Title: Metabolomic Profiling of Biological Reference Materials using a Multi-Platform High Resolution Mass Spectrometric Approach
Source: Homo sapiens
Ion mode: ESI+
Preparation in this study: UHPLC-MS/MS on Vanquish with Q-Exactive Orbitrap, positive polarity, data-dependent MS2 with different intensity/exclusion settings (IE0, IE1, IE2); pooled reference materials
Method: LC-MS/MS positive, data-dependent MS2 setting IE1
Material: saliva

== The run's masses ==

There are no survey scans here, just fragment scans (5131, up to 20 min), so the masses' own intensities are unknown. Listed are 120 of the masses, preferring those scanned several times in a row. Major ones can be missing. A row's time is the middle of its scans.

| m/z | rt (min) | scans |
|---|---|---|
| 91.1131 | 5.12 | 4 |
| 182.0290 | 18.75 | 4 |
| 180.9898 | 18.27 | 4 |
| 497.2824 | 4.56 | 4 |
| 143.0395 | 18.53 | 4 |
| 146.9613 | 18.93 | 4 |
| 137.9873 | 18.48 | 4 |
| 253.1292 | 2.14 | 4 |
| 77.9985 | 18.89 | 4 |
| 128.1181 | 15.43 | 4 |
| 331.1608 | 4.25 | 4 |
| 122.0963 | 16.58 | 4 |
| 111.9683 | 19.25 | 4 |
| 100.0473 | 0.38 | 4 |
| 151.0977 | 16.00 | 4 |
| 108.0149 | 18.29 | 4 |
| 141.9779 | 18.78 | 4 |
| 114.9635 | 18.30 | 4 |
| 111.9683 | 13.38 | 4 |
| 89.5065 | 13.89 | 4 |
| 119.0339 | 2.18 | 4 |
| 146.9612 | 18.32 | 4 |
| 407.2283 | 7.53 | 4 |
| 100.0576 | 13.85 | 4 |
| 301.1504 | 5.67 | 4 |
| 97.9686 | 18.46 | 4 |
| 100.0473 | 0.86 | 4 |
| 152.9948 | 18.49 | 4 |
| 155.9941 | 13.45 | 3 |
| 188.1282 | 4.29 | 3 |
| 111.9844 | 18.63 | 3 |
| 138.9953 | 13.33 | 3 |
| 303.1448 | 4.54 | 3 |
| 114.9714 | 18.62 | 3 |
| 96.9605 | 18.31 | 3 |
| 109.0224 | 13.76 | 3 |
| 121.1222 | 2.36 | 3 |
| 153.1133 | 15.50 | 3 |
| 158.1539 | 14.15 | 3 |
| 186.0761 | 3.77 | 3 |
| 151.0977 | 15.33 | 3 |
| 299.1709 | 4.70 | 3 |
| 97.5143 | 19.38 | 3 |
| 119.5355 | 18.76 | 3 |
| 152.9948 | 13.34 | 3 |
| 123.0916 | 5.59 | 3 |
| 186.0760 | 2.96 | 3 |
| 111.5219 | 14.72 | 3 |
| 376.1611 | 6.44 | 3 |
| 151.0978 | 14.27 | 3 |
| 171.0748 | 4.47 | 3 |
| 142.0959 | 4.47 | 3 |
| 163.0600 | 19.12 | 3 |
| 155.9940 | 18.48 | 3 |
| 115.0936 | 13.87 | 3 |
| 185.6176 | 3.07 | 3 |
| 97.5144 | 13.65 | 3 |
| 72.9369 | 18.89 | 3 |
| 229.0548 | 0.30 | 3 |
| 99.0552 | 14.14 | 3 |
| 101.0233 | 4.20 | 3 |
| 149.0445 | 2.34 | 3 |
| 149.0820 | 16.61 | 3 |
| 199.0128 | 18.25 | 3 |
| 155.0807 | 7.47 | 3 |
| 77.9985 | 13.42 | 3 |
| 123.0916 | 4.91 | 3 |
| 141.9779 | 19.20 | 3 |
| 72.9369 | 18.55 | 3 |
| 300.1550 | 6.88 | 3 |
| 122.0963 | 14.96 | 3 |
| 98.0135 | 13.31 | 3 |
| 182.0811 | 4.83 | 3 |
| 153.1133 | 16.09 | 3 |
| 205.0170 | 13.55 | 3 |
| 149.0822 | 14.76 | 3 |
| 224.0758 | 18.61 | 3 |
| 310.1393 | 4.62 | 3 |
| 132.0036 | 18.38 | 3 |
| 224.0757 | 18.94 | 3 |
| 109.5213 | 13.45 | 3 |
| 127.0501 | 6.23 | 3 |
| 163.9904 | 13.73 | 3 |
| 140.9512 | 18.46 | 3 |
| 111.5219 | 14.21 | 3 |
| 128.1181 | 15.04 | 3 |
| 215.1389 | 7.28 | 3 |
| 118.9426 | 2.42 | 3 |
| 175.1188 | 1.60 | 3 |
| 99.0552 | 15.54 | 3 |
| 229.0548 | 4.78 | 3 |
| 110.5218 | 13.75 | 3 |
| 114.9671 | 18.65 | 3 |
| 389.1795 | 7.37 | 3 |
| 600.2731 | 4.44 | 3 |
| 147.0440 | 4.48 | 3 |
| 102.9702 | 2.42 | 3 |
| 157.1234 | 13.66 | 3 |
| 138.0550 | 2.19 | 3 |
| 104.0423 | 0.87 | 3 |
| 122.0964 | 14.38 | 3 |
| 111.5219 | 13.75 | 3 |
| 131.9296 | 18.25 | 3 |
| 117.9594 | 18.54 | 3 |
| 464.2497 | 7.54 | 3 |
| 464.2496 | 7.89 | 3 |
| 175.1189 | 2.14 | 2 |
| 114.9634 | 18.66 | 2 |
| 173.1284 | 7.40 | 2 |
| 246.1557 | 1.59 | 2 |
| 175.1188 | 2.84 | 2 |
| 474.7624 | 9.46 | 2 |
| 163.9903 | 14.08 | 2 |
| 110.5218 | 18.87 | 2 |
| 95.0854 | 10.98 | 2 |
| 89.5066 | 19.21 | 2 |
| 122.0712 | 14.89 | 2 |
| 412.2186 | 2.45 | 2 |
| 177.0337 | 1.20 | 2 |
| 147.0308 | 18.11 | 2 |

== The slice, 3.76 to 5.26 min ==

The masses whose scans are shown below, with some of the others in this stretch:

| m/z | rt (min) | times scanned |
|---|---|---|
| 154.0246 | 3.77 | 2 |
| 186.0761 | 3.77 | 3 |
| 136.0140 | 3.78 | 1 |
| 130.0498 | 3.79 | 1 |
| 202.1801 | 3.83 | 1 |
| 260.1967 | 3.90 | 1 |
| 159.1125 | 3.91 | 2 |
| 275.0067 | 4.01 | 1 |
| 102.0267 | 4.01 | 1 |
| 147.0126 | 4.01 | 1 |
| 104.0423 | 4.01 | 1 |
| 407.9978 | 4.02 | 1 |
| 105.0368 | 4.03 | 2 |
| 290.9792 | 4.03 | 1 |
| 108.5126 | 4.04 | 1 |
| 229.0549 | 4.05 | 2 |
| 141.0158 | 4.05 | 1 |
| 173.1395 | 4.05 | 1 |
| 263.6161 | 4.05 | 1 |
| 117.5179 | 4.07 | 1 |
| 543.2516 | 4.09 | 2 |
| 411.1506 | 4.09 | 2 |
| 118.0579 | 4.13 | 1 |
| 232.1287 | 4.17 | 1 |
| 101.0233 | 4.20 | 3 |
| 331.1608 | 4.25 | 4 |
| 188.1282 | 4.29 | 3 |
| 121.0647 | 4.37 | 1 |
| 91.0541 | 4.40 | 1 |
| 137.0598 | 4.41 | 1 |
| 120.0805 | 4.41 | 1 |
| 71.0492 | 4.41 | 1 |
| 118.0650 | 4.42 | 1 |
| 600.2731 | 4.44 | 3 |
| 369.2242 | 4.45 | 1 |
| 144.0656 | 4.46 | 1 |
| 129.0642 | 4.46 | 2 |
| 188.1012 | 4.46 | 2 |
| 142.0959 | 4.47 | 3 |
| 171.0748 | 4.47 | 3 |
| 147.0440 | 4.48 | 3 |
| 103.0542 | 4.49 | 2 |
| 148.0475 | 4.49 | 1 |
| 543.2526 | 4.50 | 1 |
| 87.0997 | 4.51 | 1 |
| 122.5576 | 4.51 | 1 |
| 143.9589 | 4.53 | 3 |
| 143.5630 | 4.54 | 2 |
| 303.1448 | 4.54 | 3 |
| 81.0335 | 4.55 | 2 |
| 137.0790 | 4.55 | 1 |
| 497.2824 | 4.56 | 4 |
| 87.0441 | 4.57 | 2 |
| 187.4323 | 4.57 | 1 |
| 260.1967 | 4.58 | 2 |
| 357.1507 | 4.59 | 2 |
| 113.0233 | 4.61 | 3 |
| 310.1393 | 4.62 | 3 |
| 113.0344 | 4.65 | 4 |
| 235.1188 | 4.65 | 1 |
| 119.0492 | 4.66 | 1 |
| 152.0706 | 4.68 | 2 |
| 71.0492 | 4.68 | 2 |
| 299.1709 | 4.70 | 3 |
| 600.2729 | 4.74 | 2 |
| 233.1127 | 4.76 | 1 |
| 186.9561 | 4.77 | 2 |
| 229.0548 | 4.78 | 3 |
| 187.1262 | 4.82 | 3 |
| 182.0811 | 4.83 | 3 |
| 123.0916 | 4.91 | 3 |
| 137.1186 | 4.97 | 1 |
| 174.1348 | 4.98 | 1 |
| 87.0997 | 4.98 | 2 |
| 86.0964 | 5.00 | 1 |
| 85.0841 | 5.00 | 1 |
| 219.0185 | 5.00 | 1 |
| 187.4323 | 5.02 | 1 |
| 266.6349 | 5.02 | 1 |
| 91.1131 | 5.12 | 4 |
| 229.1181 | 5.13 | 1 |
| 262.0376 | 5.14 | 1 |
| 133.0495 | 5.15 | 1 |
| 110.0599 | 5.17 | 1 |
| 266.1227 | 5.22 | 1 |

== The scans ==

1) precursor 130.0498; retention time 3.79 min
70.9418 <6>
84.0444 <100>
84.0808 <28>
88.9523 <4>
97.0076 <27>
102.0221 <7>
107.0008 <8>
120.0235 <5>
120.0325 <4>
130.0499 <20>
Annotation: The ion is C5H8NO3+. Class: Carboxylic acids and derivatives.
Annotated peaks: 84.0444: C4H6NO+ (loss of CH2O2) | 130.0499: precursor
Structure candidates, most likely first: Pyroglutamic acid, O=C1CCC(C(=O)O)N1 as [M+H]+ (31%) | glutamic acid, NC(CCC(=O)O)C(=O)O as [M+H-H2O]+ (11%) | 4-hydroxy-2,3-dihydro-1H-pyrrole-2-carboxylic acid, O=C(O)C1CC(O)=CN1 as [M+H]+ (5%) | something else (53%)

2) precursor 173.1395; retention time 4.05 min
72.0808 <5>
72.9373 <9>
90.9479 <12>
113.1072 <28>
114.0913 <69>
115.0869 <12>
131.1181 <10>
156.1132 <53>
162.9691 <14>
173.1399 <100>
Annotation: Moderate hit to Acetylagmatine, CC(=O)NCCCCN=C(N)N; C7H16N4O as [M+H]+. The formula is firmer than the structure.
Annotated peaks: 113.1072: C6H13N2+ (loss of CH4N2O) | 114.0913: C6H12NO+ (loss of CH5N3) | 115.0869: C5H11N2O+ (loss of C2H6N2) | 131.1181: C6H15N2O+ (loss of CH2N2) | 156.1132: C7H14N3O+ (loss of NH3) | 173.1399: precursor

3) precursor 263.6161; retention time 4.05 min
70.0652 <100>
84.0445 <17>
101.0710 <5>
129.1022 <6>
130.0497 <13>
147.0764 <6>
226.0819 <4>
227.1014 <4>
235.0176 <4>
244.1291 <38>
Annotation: Unknown.

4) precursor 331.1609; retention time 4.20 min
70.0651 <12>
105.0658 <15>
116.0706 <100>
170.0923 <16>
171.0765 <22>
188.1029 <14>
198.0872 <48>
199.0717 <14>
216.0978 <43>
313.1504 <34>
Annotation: Ion C13H23N4O6+, likely [M+H]+ of C13H22N4O6; structure open. Class: Carboxylic acids and derivatives.
Annotated peaks: 70.0651: C4H8N+ | 105.0658: C3H9N2O2+ | 116.0706: C5H10NO2+ | 170.0923: C7H12N3O2+ | 171.0765: C7H11N2O3+ | 188.1029: C7H14N3O3+ | 198.0872: C8H12N3O3+ | 199.0717: C8H11N2O4+ | 216.0978: C8H14N3O4+ | 313.1504: C13H21N4O5+ (loss of H2O)
Structure candidates for C13H22N4O6 [M+H]+, most likely first: Ser-Gln-Pro, NC(=O)CCC(NC(=O)C(N)CO)C(=O)N1CCCC1C(=O)O (46%) | something else (54%)

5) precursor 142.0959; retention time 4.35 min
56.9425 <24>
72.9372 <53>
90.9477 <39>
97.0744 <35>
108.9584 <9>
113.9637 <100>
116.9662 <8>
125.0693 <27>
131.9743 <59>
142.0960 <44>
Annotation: Reads as inorganic or metal-containing ion.

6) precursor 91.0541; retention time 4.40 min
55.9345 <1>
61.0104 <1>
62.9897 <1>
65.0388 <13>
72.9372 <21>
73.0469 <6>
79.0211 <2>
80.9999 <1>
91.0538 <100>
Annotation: Ion formula probably C7H7+. Possibly formed in the source.

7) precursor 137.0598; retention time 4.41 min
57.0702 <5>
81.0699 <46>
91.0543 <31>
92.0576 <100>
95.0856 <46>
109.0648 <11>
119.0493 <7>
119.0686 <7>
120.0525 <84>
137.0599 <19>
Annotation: The ion is C8H9O2+.

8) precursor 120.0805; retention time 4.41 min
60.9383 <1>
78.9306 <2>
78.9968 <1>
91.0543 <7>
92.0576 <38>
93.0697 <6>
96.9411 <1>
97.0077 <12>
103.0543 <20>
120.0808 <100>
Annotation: Ion formula probably C8H10N+. Another ion of the same compound would help confirm this.

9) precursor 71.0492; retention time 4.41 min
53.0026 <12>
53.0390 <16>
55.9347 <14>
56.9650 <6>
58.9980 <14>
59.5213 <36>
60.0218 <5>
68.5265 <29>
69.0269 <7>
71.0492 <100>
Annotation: The ion is C4H7O+. This scan alone may not settle the call.

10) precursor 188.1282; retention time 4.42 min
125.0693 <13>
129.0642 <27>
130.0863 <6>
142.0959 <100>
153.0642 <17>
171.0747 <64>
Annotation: The ion is C9H18NO3+. This scan alone may not settle the call. Some main peaks are unassigned, so the spectrum may be mixed.

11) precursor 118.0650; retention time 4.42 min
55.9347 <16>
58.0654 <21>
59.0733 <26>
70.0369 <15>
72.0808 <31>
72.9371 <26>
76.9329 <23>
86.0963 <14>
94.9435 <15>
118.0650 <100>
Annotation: The ion is C8H8N+. This scan alone may not settle the call.

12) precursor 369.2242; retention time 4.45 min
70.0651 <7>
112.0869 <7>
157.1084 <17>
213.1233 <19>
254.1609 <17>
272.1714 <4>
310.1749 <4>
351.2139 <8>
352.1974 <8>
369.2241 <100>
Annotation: The ion is C16H29N6O4+. Class: Polypeptides.
Annotated peaks: 70.0651: C4H8N+ | 112.0869: C5H10N3+ | 157.1084: C6H13N4O+ | 213.1233: C10H17N2O3+ | 254.1609: C11H20N5O2+ | 272.1714: C11H22N5O3+ (loss of C5H7NO) | 310.1749: C13H22N6O3+• | 351.2139: C16H27N6O3+ (loss of H2O) | 352.1974: C16H26N5O4+ (loss of NH3) | 369.2241: precursor

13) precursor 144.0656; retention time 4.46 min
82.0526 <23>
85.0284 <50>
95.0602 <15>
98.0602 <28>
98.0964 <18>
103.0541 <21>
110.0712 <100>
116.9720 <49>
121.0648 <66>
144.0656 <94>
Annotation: Ion formula probably C6H10NO3+. Some main peaks are unassigned, so the spectrum may be mixed.

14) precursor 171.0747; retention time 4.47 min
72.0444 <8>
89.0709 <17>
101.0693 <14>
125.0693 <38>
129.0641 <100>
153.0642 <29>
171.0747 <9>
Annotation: Mass differences fit H2O to 153.0642, C2H2O to 129.0641, CH2O2 to 125.0693. Low-mass fragments fit 89.0709 C3H9N2O+, 72.0444 C3H6NO+.

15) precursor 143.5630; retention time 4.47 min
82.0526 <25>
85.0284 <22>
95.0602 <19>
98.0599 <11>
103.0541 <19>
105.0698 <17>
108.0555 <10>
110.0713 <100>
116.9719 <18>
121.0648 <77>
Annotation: No annotation.

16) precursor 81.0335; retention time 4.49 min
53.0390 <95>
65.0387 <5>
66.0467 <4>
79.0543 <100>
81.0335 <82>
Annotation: The ion is C5H5O+.

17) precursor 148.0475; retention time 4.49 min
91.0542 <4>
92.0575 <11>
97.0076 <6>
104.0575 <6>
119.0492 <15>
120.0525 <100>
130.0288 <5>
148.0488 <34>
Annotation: The ion is C9H7O2+. The selected precursor is its M+1 isotope peak.

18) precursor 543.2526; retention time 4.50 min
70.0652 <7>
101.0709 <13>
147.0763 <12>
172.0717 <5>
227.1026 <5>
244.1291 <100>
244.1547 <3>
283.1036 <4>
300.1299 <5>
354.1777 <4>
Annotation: Low-mass fragments fit 147.0763 C5H11N2O3+, 101.0709 C4H9N2O+, 70.0652 C4H8N+.

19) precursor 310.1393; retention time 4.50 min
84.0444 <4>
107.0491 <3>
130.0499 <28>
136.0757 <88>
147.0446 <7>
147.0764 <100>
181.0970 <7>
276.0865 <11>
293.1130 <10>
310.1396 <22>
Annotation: Likely tyrosylglutamine, NC(=O)CCC(NC(=O)C(N)Cc1ccc(O)cc1)C(=O)O or a close isomer (C14H19N3O5, [M+H]+). Class: Carboxylic acids and derivatives.
Annotated peaks: 84.0444: C4H6NO+ | 130.0499: C5H8NO3+ | 136.0757: C8H10NO+ | 147.0446: C9H7O2+ | 147.0764: C5H11N2O3+ | 181.0970: C9H13N2O2+ | 293.1130: C14H17N2O5+ (loss of NH3) | 310.1396: precursor

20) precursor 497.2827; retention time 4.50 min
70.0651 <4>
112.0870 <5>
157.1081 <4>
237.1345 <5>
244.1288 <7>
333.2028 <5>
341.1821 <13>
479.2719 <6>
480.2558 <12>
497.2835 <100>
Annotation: Ion C21H37N8O6+, likely [M+H]+ of C21H36N8O6; structure open. Class: Polypeptides.
Annotated peaks: 70.0651: C4H8N+ | 112.0870: C5H10N3+ | 157.1081: C6H13N4O+ | 237.1345: C11H17N4O2+ | 244.1288: C10H18N3O4+ | 341.1821: C15H25N4O5+ | 479.2719: C21H35N8O5+ (loss of H2O) | 480.2558: C21H34N7O6+ (loss of NH3) | 497.2835: precursor
Structure candidates for C21H36N8O6 [M+H]+, most likely first: N=C(N)NCCCC(N)C(=O)N1CCCC1C(=O)N1CCCC1C(=O)NC(CCC(N)=O)C(=O)O (in silico) (11%) | something else (89%)

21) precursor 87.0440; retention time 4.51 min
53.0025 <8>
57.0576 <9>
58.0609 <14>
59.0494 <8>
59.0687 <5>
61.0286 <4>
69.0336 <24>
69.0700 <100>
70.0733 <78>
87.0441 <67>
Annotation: Ion C4H7O2+, likely [M+H]+ of C4H6O2; structure open.

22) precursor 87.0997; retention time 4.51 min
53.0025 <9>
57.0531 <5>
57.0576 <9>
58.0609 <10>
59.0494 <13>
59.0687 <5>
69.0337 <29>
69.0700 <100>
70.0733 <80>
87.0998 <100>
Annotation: The ion is C5H12N+. The selected precursor is its M+1 isotope peak.

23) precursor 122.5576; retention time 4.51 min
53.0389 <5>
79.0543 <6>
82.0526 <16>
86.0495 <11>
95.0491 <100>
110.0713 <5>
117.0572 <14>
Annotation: No annotation.

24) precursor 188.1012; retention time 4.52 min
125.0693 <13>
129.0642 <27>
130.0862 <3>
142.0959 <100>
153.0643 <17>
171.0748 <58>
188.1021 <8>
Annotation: Mass differences fit NH3 to 171.0748, H2O + NH3 to 153.0643, CH2O2 to 142.0959.

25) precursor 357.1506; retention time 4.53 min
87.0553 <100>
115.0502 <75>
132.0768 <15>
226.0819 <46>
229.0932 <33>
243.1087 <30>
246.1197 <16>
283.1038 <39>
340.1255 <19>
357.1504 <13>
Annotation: Mass differences fit NH3 to 340.1255. Low-mass fragments fit 115.0502 C4H7N2O2+, 87.0553 C3H7N2O+. Candidate ion formulas, none certain: C13H21N6O6+ 0.35.

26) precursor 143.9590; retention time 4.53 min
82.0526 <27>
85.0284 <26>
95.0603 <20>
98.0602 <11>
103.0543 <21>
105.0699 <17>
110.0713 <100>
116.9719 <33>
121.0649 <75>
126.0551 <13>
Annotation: Reads as inorganic or metal-containing ion. This scan alone may not settle the call.

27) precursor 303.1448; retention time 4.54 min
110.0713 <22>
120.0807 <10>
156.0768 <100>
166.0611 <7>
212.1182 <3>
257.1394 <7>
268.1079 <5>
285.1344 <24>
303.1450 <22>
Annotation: Tentatively Phe-his, NC(Cc1ccccc1)C(=O)NC(Cc1cnc[nH]1)C(=O)O or a related isomer (C15H18N4O3, [M+H]+). Class: Carboxylic acids and derivatives.
Annotated peaks: 110.0713: C5H8N3+ | 120.0807: C8H10N+ | 156.0768: C6H10N3O2+ | 166.0611: C7H8N3O2+ | 257.1394: C14H17N4O+ (loss of CH2O2) | 268.1079: C15H14N3O2+ (loss of H2O + NH3) | 285.1344: C15H17N4O2+ (loss of H2O) | 303.1450: precursor

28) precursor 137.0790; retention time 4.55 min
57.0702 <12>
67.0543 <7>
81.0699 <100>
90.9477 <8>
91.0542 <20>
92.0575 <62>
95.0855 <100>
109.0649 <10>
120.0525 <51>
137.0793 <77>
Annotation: Ion formula probably C8H10NO+. The selected precursor is its M+1 isotope peak.

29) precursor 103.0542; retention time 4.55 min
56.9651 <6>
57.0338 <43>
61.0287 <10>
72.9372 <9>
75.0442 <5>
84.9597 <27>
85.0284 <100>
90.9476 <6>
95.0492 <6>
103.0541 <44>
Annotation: The ion is C8H7+. This scan alone may not settle the call. Some main peaks are unassigned, so the spectrum may be mixed.

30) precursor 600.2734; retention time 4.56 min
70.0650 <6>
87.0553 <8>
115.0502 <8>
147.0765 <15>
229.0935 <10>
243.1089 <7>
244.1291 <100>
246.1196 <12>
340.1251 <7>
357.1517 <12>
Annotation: Ion C23H38N9O10+, likely [M+H]+ of C23H37N9O10; structure open. Class: Polypeptides.
Annotated peaks: 70.0650: C4H8N+ | 87.0553: C3H7N2O+ | 115.0502: C4H7N2O2+ | 147.0765: C5H11N2O3+ | 243.1089: C9H15N4O4+ | 244.1291: C10H18N3O4+ | 246.1196: C8H16N5O4+ | 340.1251: C13H18N5O6+ | 357.1517: C13H21N6O6+

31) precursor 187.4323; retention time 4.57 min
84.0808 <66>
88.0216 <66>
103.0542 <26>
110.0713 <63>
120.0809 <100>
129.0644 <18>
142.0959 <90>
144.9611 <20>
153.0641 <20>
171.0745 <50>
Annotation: Unassigned.

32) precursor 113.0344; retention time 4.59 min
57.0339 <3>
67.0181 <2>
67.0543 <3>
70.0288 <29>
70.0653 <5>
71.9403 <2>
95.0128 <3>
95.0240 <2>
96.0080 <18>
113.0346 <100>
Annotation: [M+H]+ of C4H4N2O2, probably Uracil, O=c1cc[nH]c(=O)[nH]1. Class: Diazines.
Annotated peaks: 57.0339: C3H5O+ (loss of CN2O) | 70.0288: C3H4NO+ (loss of HNCO) | 95.0240: C4H3N2O+ (loss of H2O) | 96.0080: C4H2NO2+ (loss of NH3) | 113.0346: precursor
Structure candidates for C4H4N2O2 [M+H]+, most likely first: Uracil, O=c1cc[nH]c(=O)[nH]1 (76%) | something else (24%)

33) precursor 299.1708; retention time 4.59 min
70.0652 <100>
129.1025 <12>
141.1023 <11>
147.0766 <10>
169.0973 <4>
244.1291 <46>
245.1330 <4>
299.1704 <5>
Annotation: Candidate ion formulas, none certain: C13H23N4O4+ 0.80. If right, neutral C13H22N4O4, [M+H]+. Assuming C13H23N4O4+: peaks explained: 244.1291 C10H18N3O4+, 147.0766 C5H11N2O3+, 141.1023 C7H13N2O+, 129.1025 C6H13N2O+, 70.0652 C4H8N+.

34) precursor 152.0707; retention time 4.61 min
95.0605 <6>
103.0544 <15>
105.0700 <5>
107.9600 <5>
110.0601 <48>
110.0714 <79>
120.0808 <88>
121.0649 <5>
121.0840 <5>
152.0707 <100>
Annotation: The ion is C8H10NO2+.

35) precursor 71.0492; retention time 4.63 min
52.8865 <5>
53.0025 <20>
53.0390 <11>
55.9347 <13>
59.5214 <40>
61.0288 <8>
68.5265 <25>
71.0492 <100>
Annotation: Ion formula probably C4H7O+.

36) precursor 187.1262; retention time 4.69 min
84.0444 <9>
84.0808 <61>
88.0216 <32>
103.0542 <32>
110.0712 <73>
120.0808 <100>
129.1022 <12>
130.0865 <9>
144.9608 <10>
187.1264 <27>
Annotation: Ion formula probably C9H19N2S+. This scan alone may not settle the call. Some main peaks are unassigned, so the spectrum may be mixed.

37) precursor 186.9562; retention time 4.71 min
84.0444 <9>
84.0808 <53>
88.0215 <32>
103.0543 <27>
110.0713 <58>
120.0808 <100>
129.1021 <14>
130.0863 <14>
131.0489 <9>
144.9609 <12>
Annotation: Reads as inorganic or metal-containing ion. This scan alone may not settle the call.

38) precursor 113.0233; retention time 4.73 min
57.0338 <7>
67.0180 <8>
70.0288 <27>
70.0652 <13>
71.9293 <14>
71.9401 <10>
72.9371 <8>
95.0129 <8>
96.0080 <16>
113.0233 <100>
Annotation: Mass differences fit H2O to 95.0129, CH2O2 to 67.0180. Low-mass fragments fit 95.0129 C5H3O2+, 67.0180 C4H3O+, 57.0338 C3H5O+.

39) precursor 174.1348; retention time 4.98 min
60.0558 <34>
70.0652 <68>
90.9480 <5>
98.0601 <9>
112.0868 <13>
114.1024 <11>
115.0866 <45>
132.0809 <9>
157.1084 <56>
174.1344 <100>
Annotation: Level 3: related to the [M+H]+ ion of Arginine, N=C(N)NCCCC(N)C(=O)O, with +HN -O (-0.9840 Da). 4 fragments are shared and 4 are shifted. Ion C6H16N5O+, neutral C6H15N5O. Most simply O replaced by NH (such as acid to amide), position undetermined. Treat the relationship as a lead only.
Annotated peaks: 70.0652: C4H8N+ | 112.0868: C5H10N3+ (loss of CH6N2O) | 114.1024: C5H12N3+ (loss of CH4N2O) | 115.0866: C5H11N2O+ (loss of CH5N3) | 157.1084: C6H13N4O+ (loss of NH3) | 174.1344: precursor

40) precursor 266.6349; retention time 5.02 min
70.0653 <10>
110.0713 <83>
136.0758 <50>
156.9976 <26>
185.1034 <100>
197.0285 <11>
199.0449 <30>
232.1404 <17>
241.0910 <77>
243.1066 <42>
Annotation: Not annotated.

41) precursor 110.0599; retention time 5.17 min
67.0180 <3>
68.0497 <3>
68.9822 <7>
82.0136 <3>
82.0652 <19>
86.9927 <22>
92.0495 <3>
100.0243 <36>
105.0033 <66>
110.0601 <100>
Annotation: The ion is C6H8NO+. Another ion of the same compound would help confirm this. Some main peaks are unassigned, so the spectrum may be mixed.

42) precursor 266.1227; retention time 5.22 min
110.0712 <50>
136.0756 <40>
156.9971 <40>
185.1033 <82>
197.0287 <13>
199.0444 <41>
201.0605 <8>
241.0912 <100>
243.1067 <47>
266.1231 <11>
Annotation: Low-mass fragments fit 136.0756 C8H10NO+, 110.0712 C5H8N3+.

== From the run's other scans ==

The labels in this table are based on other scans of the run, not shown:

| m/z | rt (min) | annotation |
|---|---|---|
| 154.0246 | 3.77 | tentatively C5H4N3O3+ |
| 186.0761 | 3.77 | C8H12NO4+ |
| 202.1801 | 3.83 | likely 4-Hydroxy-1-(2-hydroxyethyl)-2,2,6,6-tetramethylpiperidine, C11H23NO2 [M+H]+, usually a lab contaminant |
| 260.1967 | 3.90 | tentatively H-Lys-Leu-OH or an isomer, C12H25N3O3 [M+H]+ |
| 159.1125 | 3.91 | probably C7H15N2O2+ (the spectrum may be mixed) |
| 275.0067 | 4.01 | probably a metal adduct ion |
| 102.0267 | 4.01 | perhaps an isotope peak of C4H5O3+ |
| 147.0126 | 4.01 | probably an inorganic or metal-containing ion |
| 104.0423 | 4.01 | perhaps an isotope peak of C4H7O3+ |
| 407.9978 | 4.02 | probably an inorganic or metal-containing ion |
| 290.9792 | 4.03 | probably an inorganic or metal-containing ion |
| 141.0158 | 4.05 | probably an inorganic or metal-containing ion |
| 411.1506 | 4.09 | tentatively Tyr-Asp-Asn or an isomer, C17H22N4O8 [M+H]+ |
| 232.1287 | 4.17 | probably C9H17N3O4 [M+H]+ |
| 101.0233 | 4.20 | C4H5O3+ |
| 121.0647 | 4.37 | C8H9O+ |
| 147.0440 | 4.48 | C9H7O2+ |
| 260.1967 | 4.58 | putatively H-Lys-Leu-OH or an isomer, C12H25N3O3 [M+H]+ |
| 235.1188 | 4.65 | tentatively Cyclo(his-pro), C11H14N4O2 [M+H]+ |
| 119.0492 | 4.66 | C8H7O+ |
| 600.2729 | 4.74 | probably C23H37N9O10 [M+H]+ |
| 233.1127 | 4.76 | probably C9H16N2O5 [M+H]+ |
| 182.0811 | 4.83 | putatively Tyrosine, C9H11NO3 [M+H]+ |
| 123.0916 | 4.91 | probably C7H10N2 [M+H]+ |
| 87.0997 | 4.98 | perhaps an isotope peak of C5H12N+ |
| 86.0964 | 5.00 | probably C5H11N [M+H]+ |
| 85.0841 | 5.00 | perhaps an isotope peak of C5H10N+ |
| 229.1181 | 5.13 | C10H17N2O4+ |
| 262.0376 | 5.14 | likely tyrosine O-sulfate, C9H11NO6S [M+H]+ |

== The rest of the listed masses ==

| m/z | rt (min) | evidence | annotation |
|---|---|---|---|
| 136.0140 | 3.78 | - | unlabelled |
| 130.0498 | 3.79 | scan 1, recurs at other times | C5H8NO3+ (perhaps background, or a peak's tail) |
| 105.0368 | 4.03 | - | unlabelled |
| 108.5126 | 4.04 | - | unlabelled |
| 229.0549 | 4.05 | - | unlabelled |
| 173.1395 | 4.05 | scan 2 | tentatively Acetylagmatine or an isomer, C7H16N4O [M+H]+ |
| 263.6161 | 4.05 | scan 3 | unlabelled |
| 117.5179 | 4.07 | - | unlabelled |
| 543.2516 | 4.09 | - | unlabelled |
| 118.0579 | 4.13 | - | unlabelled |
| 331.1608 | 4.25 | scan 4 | probably C13H22N4O6 [M+H]+ |
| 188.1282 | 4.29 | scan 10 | probably C9H18NO3+ (the spectrum may be mixed) |
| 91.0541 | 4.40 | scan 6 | tentatively C7H7+ |
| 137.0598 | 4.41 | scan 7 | probably C8H9O2+ |
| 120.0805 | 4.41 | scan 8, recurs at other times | tentatively C8H10N+ (perhaps background, or a peak's tail) |
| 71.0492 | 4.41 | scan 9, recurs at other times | probably C4H7O+ (perhaps background, or a peak's tail) |
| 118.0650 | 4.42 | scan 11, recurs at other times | probably C8H8N+ (perhaps background, or a peak's tail) |
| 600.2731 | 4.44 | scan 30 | probably C23H37N9O10 [M+H]+ |
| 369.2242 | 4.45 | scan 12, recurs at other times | C16H29N6O4+ (perhaps background, or a peak's tail) |
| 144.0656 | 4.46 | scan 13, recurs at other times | tentatively C6H10NO3+ (the spectrum may be mixed) (perhaps background, or a peak's tail) |
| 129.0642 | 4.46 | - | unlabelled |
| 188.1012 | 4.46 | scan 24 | unlabelled |
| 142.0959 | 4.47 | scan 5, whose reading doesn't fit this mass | unlabelled |
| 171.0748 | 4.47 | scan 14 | unlabelled |
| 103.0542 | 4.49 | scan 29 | probably C8H7+ (the spectrum may be mixed) |
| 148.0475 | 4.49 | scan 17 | perhaps an isotope peak of C9H7O2+ |
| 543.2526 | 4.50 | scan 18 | unlabelled |
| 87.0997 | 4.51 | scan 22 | perhaps an isotope peak of C5H12N+ |
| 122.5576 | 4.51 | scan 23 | unlabelled |
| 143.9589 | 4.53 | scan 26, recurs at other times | probably an inorganic or metal-containing ion (perhaps background, or a peak's tail) |
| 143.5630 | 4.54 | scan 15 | unlabelled |
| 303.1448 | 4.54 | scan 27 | tentatively Phe-his or an isomer, C15H18N4O3 [M+H]+ |
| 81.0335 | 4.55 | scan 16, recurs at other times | probably C5H5O+ (perhaps background, or a peak's tail) |
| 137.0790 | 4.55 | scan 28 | perhaps an isotope peak of C8H10NO+ |
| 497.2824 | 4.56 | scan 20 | probably C21H36N8O6 [M+H]+ |
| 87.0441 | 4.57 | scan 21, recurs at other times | probably C4H6O2 [M+H]+ (perhaps background, or a peak's tail) |
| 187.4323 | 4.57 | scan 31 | unlabelled |
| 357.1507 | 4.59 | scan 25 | unlabelled |
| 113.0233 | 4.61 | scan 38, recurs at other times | unlabelled (perhaps background, or a peak's tail) |
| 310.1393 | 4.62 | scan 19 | likely tyrosylglutamine or an isomer, C14H19N3O5 [M+H]+ |
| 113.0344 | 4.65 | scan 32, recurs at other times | likely Uracil, C4H4N2O2 [M+H]+ (perhaps background, or a peak's tail) |
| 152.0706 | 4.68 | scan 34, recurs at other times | probably C8H10NO2+ (perhaps background, or a peak's tail) |
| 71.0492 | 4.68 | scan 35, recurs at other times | tentatively C4H7O+ (perhaps background, or a peak's tail) |
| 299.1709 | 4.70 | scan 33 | unlabelled |
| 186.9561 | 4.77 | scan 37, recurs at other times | probably an inorganic or metal-containing ion (perhaps background, or a peak's tail) |
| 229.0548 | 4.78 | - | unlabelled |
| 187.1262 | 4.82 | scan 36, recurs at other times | tentatively C9H19N2S+ (the spectrum may be mixed) (perhaps background, or a peak's tail) |
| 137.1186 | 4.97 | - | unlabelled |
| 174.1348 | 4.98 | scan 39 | probably C6H15N5O [M+H]+ |
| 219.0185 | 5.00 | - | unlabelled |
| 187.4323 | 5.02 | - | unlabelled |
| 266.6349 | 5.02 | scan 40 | unlabelled |
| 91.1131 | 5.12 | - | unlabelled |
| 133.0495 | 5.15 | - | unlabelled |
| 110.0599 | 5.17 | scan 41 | probably C6H8NO+ (the spectrum may be mixed) |
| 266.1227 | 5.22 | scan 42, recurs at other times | unlabelled (perhaps background, or a peak's tail) |